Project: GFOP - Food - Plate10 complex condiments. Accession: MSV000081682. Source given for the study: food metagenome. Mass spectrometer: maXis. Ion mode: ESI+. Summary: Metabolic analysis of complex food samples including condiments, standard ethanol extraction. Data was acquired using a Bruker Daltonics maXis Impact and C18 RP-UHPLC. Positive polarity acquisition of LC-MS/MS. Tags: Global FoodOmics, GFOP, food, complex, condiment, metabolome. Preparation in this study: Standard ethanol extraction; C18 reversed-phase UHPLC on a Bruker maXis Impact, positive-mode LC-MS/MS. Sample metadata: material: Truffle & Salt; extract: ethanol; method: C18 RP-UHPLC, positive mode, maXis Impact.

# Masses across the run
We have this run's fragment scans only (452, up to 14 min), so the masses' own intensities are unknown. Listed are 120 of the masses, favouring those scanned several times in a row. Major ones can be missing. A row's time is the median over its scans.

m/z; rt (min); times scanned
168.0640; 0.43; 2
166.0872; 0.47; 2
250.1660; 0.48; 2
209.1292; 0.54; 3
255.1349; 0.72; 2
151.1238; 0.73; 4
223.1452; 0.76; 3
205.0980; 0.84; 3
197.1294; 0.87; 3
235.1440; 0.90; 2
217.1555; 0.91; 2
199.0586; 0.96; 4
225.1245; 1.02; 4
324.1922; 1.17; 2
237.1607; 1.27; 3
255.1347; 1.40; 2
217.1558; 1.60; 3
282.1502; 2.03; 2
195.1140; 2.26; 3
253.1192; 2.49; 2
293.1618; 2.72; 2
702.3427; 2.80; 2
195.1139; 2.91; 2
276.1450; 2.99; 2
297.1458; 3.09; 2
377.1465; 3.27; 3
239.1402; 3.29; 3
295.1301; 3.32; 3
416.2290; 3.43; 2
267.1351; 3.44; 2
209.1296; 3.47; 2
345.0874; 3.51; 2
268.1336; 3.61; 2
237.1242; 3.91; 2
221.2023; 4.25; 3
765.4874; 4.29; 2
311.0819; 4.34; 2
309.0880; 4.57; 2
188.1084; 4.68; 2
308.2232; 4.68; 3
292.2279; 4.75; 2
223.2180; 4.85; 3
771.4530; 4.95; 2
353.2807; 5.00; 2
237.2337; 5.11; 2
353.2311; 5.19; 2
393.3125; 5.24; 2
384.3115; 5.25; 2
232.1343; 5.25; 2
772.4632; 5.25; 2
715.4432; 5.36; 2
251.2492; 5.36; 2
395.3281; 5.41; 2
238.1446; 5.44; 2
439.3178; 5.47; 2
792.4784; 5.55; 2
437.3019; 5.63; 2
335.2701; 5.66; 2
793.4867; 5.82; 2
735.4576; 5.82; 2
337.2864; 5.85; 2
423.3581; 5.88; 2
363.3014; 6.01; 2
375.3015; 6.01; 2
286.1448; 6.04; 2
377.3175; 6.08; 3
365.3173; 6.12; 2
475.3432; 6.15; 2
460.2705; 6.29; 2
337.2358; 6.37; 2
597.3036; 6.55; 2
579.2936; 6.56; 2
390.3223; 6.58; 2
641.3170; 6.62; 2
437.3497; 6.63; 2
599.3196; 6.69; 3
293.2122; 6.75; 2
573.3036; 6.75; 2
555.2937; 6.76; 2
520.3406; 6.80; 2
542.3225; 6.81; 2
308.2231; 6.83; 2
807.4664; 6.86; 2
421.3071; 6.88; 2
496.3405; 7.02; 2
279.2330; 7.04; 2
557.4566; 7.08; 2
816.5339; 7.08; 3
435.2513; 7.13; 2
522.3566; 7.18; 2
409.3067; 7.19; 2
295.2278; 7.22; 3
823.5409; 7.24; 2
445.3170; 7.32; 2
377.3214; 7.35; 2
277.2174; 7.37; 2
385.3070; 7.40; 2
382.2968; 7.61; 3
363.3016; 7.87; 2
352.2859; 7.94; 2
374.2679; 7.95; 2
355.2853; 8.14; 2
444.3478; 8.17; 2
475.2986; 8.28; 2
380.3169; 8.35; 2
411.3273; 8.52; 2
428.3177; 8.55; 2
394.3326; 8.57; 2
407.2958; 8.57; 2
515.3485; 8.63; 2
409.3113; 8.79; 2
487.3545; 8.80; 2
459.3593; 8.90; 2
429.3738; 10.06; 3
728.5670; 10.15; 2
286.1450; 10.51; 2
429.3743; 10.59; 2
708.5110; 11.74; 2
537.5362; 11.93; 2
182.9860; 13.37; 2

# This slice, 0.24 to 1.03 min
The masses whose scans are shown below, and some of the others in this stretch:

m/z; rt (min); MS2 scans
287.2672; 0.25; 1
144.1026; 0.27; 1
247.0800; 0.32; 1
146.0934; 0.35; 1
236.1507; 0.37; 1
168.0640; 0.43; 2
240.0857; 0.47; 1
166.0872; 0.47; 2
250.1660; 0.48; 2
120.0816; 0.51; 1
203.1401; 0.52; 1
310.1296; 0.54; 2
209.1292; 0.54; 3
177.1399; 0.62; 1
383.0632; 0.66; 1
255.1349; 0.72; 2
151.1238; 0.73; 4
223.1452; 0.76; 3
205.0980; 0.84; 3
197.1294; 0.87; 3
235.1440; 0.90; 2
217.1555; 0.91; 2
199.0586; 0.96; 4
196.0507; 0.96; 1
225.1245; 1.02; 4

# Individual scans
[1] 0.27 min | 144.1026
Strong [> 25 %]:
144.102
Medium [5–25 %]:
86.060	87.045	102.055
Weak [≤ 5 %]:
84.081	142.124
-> The ion is C7H14NO2+.
Assigned peaks: m/z 144.102 C7H14NO2+ precursor; m/z 102.055 C4H8NO2+ (loss of C3H6); m/z 87.045 C4H7O2+ (loss of C3H7N); m/z 86.060 C4H8NO+ (loss of C3H6O); m/z 84.081 C5H10N+ (loss of C2H4O2)

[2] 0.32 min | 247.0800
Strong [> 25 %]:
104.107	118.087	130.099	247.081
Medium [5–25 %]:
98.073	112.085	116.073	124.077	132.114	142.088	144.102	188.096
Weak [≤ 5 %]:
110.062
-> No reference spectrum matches. Formula: undetermined. Fragments with one fitting formula: 142.088 C7H12NO2+, 124.077 C7H10NO+.

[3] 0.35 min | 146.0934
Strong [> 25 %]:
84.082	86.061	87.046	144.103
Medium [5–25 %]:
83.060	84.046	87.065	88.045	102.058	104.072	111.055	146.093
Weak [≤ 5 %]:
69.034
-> Likely formula C5H11N3O2 ([M+H]+, ion C5H12N3O2+).

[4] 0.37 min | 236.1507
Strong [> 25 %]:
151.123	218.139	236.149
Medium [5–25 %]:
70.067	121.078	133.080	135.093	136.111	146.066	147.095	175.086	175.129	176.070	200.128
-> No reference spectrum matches. Formula: undetermined. Fragments with one fitting formula: 151.123 C9H15N2+.

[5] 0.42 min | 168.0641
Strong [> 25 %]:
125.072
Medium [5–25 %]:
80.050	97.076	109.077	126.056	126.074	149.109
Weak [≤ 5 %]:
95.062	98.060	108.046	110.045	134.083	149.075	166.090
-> Ion formula probably C6H11NNaO3+. Another ion of the same compound would help confirm this. Some main peaks are unassigned, so the spectrum may be mixed.

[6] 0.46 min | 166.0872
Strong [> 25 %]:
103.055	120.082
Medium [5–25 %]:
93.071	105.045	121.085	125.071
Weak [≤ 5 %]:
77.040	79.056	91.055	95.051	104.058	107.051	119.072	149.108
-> C9H11NO2, seen as [M+H]+. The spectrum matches Phenylalanine, NC(Cc1ccccc1)C(=O)O (MSI level 2). Class: Organic acids and derivatives > Carboxylic acids and derivatives.
Assigned peaks: m/z 120.082 C8H10N+ phenylalanine immonium; m/z 103.055 C8H7+ (loss of CH5NO2); m/z 93.071 C7H9+ (piece *Cc1ccccc1); m/z 91.055 C7H7+ benzyl/tropylium; m/z 79.056 C6H7+ (piece *c1ccccc1)

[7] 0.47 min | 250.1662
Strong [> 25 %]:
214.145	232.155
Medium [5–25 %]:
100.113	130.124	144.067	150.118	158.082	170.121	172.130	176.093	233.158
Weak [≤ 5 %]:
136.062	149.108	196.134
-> Likely formula C11H23NO5 ([M+H]+, ion C11H24NO5+). Class: Organooxygen compounds.
Assigned peaks: m/z 232.155 C11H22NO4+ (loss of H2O); m/z 214.145 C11H20NO3+ (loss of 2 H2O); m/z 176.093 C7H14NO4+ (loss of C4H10O); m/z 130.124 C7H16NO+; m/z 100.113 C6H14N+
Ranked candidates for C11H23NO5 [M+H]+: 3,4,5,6-tetrahydroxy-2-(pentylamino)hexanal, CCCCCNC(C=O)C(O)C(O)C(O)CO (0.17); CC(C)CCNC(C=O)C(O)C(O)C(O)CO (in silico) (0.06); CC(C)CCNCC1OC(O)(CO)C(O)C1O (0.04); not listed (0.73)

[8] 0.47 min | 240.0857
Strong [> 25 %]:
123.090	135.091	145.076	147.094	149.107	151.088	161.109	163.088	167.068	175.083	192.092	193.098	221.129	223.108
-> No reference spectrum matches. Formula: undetermined.

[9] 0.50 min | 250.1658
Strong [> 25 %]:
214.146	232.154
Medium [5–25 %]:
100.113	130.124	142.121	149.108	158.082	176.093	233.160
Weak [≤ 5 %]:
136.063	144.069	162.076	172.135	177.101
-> Ion formula probably C11H24NO5+. The call may need more than this one scan.

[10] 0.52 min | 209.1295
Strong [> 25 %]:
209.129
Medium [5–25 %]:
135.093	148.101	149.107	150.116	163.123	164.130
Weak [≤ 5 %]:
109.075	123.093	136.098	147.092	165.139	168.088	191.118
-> The ion is C11H17N2O2+.
Assigned peaks: m/z 209.129 C11H17N2O2+ precursor; m/z 191.118 C11H15N2O+ (loss of H2O); m/z 165.139 C10H17N2+ (loss of CO2); m/z 163.123 C10H15N2+ (loss of CH2O2); m/z 150.116 C9H14N2+•; m/z 149.107 C9H13N2+ (loss of C2H4O2); m/z 148.101 C9H12N2+•; m/z 135.093 C8H11N2+ (loss of C3H6O2); m/z 123.093 C7H11N2+ (loss of C4H6O2)

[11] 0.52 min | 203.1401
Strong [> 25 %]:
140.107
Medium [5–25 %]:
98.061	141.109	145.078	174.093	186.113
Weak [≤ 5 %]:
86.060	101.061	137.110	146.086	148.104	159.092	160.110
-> The ion is C9H19N2O3+.
Assigned peaks: m/z 186.113 C9H16NO3+ (loss of NH3); m/z 140.107 C8H14NO+ (loss of CH5NO2); m/z 98.061 C5H8NO+

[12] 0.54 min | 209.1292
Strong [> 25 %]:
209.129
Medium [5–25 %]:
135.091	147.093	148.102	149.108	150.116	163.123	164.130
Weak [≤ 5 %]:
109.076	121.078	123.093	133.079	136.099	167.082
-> The ion is C11H17N2O2+.
Assigned peaks: m/z 209.129 C11H17N2O2+ precursor; m/z 167.082 C8H11N2O2+ (loss of C3H6); m/z 163.123 C10H15N2+ (loss of CH2O2); m/z 150.116 C9H14N2+•; m/z 149.108 C9H13N2+ (loss of C2H4O2); m/z 147.093 C9H11N2+ (loss of C2H6O2); m/z 123.093 C7H11N2+ (loss of C4H6O2); m/z 109.076 C6H9N2+

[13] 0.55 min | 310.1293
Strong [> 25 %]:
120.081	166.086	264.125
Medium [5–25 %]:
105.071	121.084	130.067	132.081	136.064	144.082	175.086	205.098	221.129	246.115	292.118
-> Likely formula C15H19NO6 ([M+H]+, ion C15H20NO6+). Class: Carboxylic acids and derivatives.
Assigned peaks: m/z 292.118 C15H18NO5+ (loss of H2O); m/z 264.125 C14H18NO4+ (loss of CH2O2); m/z 246.115 C14H16NO3+ (loss of CH2O2 + H2O); m/z 144.082 C10H10N+; m/z 132.081 C9H10N+; m/z 130.067 C9H8N+; m/z 120.081 C8H10N+; m/z 105.071 C8H9+

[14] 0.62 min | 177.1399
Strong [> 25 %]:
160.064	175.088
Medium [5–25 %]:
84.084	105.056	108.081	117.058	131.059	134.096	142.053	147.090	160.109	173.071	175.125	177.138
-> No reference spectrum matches. Formula: undetermined. Fragments with one fitting formula: 108.081 C7H10N+.

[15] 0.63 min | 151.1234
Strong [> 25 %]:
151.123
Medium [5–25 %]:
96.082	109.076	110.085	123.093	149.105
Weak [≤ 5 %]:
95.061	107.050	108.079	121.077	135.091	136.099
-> The ion is C9H15N2+.
Assigned peaks: m/z 151.123 C9H15N2+ precursor; m/z 123.093 C7H11N2+ (loss of C2H4); m/z 121.077 C7H9N2+ (loss of C2H6); m/z 109.076 C6H9N2+ (loss of C3H6); m/z 96.082 C6H10N+ (loss of C3H5N); m/z 95.061 C5H7N2+ (loss of C4H8)

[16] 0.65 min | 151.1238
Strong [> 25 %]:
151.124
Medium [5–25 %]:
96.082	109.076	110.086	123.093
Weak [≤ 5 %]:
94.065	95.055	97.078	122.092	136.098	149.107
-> The ion is C9H15N2+.
Assigned peaks: m/z 151.124 C9H15N2+ precursor; m/z 123.093 C7H11N2+ (loss of C2H4); m/z 109.076 C6H9N2+ (loss of C3H6); m/z 96.082 C6H10N+ (loss of C3H5N)

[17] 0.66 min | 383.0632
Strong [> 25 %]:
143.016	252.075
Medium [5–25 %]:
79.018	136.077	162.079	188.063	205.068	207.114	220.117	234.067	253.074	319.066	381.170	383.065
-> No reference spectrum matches. Formula: undetermined. Fragments with one fitting formula: 136.077 C8H10NO+, 79.018 C5H3O+.

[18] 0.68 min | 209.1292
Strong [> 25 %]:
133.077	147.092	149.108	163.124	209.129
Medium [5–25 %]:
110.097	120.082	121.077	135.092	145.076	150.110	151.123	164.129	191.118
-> The ion is C11H17N2O2+.
Assigned peaks: m/z 209.129 C11H17N2O2+ precursor; m/z 163.124 C10H15N2+ (loss of CH2O2); m/z 151.123 C9H15N2+ (loss of C2H2O2); m/z 149.108 C9H13N2+ (loss of C2H4O2); m/z 147.092 C9H11N2+ (loss of C2H6O2); m/z 145.076 C9H9N2+; m/z 135.092 C8H11N2+ (loss of C3H6O2); m/z 133.077 C8H9N2+ (loss of C3H8O2); m/z 121.077 C7H9N2+ (loss of C4H8O2); m/z 120.082 C8H10N+ (loss of C3H7NO2); m/z 110.097 C7H12N+ (loss of C4H5NO2)

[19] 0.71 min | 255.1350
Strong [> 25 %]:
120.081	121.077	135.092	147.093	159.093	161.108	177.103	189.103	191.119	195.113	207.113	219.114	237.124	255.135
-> Likely formula C12H18N2O4 ([M+H]+, ion C12H19N2O4+).
Assigned peaks: m/z 255.135 C12H19N2O4+ precursor; m/z 237.124 C12H17N2O3+ (loss of H2O); m/z 219.114 C12H15N2O2+ (loss of 2 H2O); m/z 207.113 C11H15N2O2+ (loss of CH4O2); m/z 195.113 C10H15N2O2+ (loss of C2H4O2); m/z 191.119 C11H15N2O+ (loss of CH2O2 + H2O); m/z 189.103 C11H13N2O+; m/z 177.103 C10H13N2O+ (loss of C2H6O3); m/z 161.108 C10H13N2+ (loss of C2H6O4); m/z 159.093 C10H11N2+; m/z 147.093 C9H11N2+; m/z 135.092 C8H11N2+; m/z 121.077 C7H9N2+; m/z 120.081 C8H10N+

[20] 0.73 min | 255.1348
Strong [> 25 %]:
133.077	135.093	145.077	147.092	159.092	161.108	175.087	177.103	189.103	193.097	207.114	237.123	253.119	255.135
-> Likely formula C12H18N2O4 ([M+H]+, ion C12H19N2O4+).
Assigned peaks: m/z 255.135 C12H19N2O4+ precursor; m/z 207.114 C11H15N2O2+ (loss of CH4O2); m/z 193.097 C10H13N2O2+ (loss of C2H6O2); m/z 189.103 C11H13N2O+; m/z 177.103 C10H13N2O+ (loss of C2H6O3); m/z 175.087 C10H11N2O+; m/z 161.108 C10H13N2+ (loss of C2H6O4); m/z 159.092 C10H11N2+; m/z 147.092 C9H11N2+; m/z 145.077 C9H9N2+; m/z 135.093 C8H11N2+; m/z 133.077 C8H9N2+

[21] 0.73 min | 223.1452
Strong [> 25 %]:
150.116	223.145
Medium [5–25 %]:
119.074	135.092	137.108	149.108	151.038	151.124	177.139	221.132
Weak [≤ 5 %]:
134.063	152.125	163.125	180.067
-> The ion is C12H19N2O2+.
Assigned peaks: m/z 223.145 C12H19N2O2+ precursor; m/z 177.139 C11H17N2+ (loss of CH2O2); m/z 151.124 C9H15N2+ (loss of C3H4O2); m/z 150.116 C9H14N2+•; m/z 149.108 C9H13N2+ (loss of C3H6O2); m/z 137.108 C8H13N2+ (loss of C4H6O2); m/z 135.092 C8H11N2+ (loss of C4H8O2); m/z 119.074 C8H9N+•

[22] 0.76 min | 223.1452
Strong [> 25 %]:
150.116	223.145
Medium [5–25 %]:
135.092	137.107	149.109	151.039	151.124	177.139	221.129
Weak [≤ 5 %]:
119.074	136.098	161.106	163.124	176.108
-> The ion is C12H19N2O2+.
Assigned peaks: m/z 223.145 C12H19N2O2+ precursor; m/z 177.139 C11H17N2+ (loss of CH2O2); m/z 176.108 C11H14NO+ (loss of CH5NO); m/z 163.124 C10H15N2+ (loss of C2H4O2); m/z 151.124 C9H15N2+ (loss of C3H4O2); m/z 150.116 C9H14N2+•; m/z 149.109 C9H13N2+ (loss of C3H6O2); m/z 137.107 C8H13N2+ (loss of C4H6O2); m/z 135.092 C8H11N2+ (loss of C4H8O2); m/z 119.074 C8H9N+•

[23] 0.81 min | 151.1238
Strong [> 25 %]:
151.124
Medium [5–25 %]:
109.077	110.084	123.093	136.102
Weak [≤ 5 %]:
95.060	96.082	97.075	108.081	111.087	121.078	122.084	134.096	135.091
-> The ion is C9H15N2+.
Assigned peaks: m/z 151.124 C9H15N2+ precursor; m/z 123.093 C7H11N2+ (loss of C2H4); m/z 109.077 C6H9N2+ (loss of C3H6); m/z 108.081 C7H10N+ (loss of C2H5N); m/z 96.082 C6H10N+ (loss of C3H5N); m/z 95.060 C5H7N2+ (loss of C4H8)

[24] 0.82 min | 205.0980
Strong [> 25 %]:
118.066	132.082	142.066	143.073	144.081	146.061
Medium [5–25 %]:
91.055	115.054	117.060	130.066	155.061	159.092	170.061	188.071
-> Level 2: Tryptophan | C11H12N2O2 | [M+H]+ | c1ccc2c(CC(N)C(=O)O)c[nH]c2c1. Class: Organoheterocyclic compounds > Indoles and derivatives.
Assigned peaks: m/z 188.071 C11H10NO2+ (loss of NH3); m/z 170.061 C11H8NO+ (loss of H2O + NH3); m/z 159.092 C10H11N2+ tryptophan immonium; m/z 146.061 C9H8NO+ (loss of C2H5NO); m/z 144.081 C10H10N+ (loss of CH3NO2); m/z 143.073 C10H9N+•; m/z 142.066 C10H8N+ (loss of CH5NO2); m/z 132.082 C9H10N+ (piece *Cc1c[nH]c2ccccc12); m/z 130.066 C9H8N+ indolylmethyl (quinolinium); m/z 118.066 C8H8N+ (piece *c1c[nH]c2ccccc12); m/z 115.054 C9H7+ (loss of C2H6N2O2); m/z 91.055 C7H7+

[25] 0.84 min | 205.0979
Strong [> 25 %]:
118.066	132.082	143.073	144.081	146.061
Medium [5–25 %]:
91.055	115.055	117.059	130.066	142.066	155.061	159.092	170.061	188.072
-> Tryptophan, C11H12N2O2, [M+H]+, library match (level 2). SMILES NC(Cc1c[nH]c2ccccc12)C(=O)O. Belongs to Indoles and derivatives.
Assigned peaks: m/z 188.072 C11H10NO2+ (loss of NH3); m/z 170.061 C11H8NO+ (loss of H2O + NH3); m/z 159.092 C10H11N2+ tryptophan immonium; m/z 146.061 C9H8NO+ (loss of C2H5NO); m/z 144.081 C10H10N+ (loss of CH3NO2); m/z 143.073 C10H9N+•; m/z 142.066 C10H8N+ (loss of CH5NO2); m/z 132.082 C9H10N+ (piece *Cc1c[nH]c2ccccc12); m/z 130.066 C9H8N+ indolylmethyl (quinolinium); m/z 118.066 C8H8N+ (piece *c1c[nH]c2ccccc12); m/z 117.059 C8H7N+•; m/z 115.055 C9H7+ (loss of C2H6N2O2); m/z 91.055 C7H7+

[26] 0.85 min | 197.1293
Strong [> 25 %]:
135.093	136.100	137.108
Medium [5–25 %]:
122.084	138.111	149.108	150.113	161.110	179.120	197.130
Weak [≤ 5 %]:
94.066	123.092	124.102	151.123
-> The ion is C10H17N2O2+.
Assigned peaks: m/z 197.130 C10H17N2O2+ precursor; m/z 179.120 C10H15N2O+ (loss of H2O); m/z 149.108 C9H13N2+ (loss of CH4O2); m/z 137.108 C8H13N2+ (loss of C2H4O2); m/z 136.100 C8H12N2+•; m/z 135.093 C8H11N2+ (loss of C2H6O2); m/z 123.092 C7H11N2+ (loss of C3H6O2); m/z 94.066 C6H8N+

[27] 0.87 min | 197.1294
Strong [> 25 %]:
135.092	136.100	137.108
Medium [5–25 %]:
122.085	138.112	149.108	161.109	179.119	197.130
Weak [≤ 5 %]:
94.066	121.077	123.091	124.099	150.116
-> The ion is C10H17N2O2+.
Assigned peaks: m/z 197.130 C10H17N2O2+ precursor; m/z 179.119 C10H15N2O+ (loss of H2O); m/z 161.109 C10H13N2+ (loss of 2 H2O); m/z 149.108 C9H13N2+ (loss of CH4O2); m/z 137.108 C8H13N2+ (loss of C2H4O2); m/z 136.100 C8H12N2+•; m/z 135.092 C8H11N2+ (loss of C2H6O2); m/z 94.066 C6H8N+

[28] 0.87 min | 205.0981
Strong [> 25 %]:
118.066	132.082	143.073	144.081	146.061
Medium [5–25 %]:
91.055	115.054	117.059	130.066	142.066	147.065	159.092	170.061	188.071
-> Neutral formula C11H12N2O2 ([M+H]+); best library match Tryptophan, SMILES NC(Cc1c[nH]c2ccccc12)C(=O)O. Compound class: Organoheterocyclic compounds > Indoles and derivatives.
Assigned peaks: m/z 188.071 C11H10NO2+ (loss of NH3); m/z 170.061 C11H8NO+ (loss of H2O + NH3); m/z 159.092 C10H11N2+ tryptophan immonium; m/z 146.061 C9H8NO+ (loss of C2H5NO); m/z 144.081 C10H10N+ (loss of CH3NO2); m/z 143.073 C10H9N+•; m/z 142.066 C10H8N+ (loss of CH5NO2); m/z 132.082 C9H10N+ (piece *Cc1c[nH]c2ccccc12); m/z 130.066 C9H8N+ indolylmethyl (quinolinium); m/z 118.066 C8H8N+ (piece *c1c[nH]c2ccccc12); m/z 117.059 C8H7N+•; m/z 115.054 C9H7+ (loss of C2H6N2O2); m/z 91.055 C7H7+

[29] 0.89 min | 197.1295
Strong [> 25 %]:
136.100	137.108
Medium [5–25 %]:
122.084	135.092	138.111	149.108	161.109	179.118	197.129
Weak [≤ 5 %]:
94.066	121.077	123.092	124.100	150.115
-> The ion is C10H17N2O2+.
Assigned peaks: m/z 197.129 C10H17N2O2+ precursor; m/z 179.118 C10H15N2O+ (loss of H2O); m/z 161.109 C10H13N2+ (loss of 2 H2O); m/z 149.108 C9H13N2+ (loss of CH4O2); m/z 137.108 C8H13N2+ (loss of C2H4O2); m/z 136.100 C8H12N2+•; m/z 135.092 C8H11N2+ (loss of C2H6O2); m/z 94.066 C6H8N+

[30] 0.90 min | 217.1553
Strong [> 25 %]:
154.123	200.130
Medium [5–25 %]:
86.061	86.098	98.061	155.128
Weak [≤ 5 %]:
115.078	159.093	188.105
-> Likely formula C10H20N2O3 ([M+H]+, ion C10H21N2O3+). Class: Carboxylic acids and derivatives.
Assigned peaks: m/z 200.130 C10H18NO3+ (loss of NH3); m/z 154.123 C9H16NO+ (loss of CH5NO2); m/z 98.061 C5H8NO+; m/z 86.098 C5H12N+; m/z 86.061 C4H8NO+
Ranked candidates for C10H20N2O3 [M+H]+: 2-(4-aminobutanoylamino)-4-methylpentanoic acid, CC(C)CC(NC(=O)CCCN)C(=O)O (0.33); 2-(4-aminobutanoylamino)-3-methylpentanoic acid, CCC(C)C(NC(=O)CCCN)C(=O)O (in silico) (0.03); not listed (0.64)

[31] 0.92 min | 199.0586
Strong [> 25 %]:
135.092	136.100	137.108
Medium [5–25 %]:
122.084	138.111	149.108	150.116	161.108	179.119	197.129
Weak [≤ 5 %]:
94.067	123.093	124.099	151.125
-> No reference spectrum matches. Formula: undetermined.

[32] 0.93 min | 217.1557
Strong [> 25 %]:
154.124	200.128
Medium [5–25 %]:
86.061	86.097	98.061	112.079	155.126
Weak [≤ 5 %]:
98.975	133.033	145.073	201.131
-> Likely formula C10H20N2O3 ([M+H]+, ion C10H21N2O3+). Class: Carboxylic acids and derivatives.
Assigned peaks: m/z 200.128 C10H18NO3+ (loss of NH3); m/z 154.124 C9H16NO+ (loss of CH5NO2); m/z 98.061 C5H8NO+; m/z 86.097 C5H12N+; m/z 86.061 C4H8NO+
Ranked candidates for C10H20N2O3 [M+H]+: 2-(4-aminobutanoylamino)-4-methylpentanoic acid, CC(C)CC(NC(=O)CCCN)C(=O)O (0.33); 2-(4-aminobutanoylamino)-3-methylpentanoic acid, CCC(C)C(NC(=O)CCCN)C(=O)O (in silico) (0.03); not listed (0.64)

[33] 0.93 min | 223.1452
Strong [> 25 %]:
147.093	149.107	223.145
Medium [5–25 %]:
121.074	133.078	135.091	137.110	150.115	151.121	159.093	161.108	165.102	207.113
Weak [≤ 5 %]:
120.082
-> The ion is C12H19N2O2+.
Assigned peaks: m/z 223.145 C12H19N2O2+ precursor; m/z 207.113 C11H15N2O2+ (loss of CH4); m/z 161.108 C10H13N2+ (loss of C2H6O2); m/z 159.093 C10H11N2+; m/z 150.115 C9H14N2+•; m/z 149.107 C9H13N2+ (loss of C3H6O2); m/z 147.093 C9H11N2+ (loss of C3H8O2); m/z 133.078 C8H9N2+ (loss of C4H10O2); m/z 120.082 C8H10N+

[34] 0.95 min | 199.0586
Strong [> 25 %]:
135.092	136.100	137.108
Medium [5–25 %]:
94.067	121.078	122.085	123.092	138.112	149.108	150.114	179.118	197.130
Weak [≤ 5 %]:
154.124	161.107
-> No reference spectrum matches. Formula: undetermined. Fragments with one fitting formula: 94.067 C6H8N+.

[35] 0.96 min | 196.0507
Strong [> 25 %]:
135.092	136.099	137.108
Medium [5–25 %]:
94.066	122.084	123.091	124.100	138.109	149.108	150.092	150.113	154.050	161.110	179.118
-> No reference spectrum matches. Formula: undetermined. Fragments with one fitting formula: 94.066 C6H8N+.

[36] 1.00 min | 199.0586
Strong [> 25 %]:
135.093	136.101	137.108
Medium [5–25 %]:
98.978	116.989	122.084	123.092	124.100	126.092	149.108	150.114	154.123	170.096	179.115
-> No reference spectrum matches. Formula: undetermined.

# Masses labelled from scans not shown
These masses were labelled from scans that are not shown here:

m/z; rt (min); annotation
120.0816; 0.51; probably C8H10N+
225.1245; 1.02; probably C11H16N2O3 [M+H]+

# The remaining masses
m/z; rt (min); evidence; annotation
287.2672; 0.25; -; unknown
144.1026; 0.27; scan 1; C7H14NO2+
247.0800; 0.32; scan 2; unknown
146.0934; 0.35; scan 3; probably C5H11N3O2 [M+H]+
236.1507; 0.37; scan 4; unknown
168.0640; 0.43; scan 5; tentatively C6H11NNaO3+ (the spectrum may be mixed)
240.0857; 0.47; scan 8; unknown
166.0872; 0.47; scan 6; putatively Phenylalanine, C9H11NO2 [M+H]+
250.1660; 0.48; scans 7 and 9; probably C11H23NO5 [M+H]+
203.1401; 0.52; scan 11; C9H19N2O3+
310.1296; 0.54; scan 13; probably C15H19NO6 [M+H]+
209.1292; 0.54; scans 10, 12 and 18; C11H17N2O2+
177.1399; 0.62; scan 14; unknown
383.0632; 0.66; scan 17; unknown
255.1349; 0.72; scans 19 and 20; probably C12H18N2O4 [M+H]+
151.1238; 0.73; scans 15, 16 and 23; C9H15N2+
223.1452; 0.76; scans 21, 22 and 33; C12H19N2O2+
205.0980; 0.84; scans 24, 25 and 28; putatively Tryptophan, C11H12N2O2 [M+H]+
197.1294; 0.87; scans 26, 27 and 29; C10H17N2O2+
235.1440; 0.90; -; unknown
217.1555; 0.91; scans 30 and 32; probably C10H20N2O3 [M+H]+
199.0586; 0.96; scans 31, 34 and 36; unknown
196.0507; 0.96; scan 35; unknown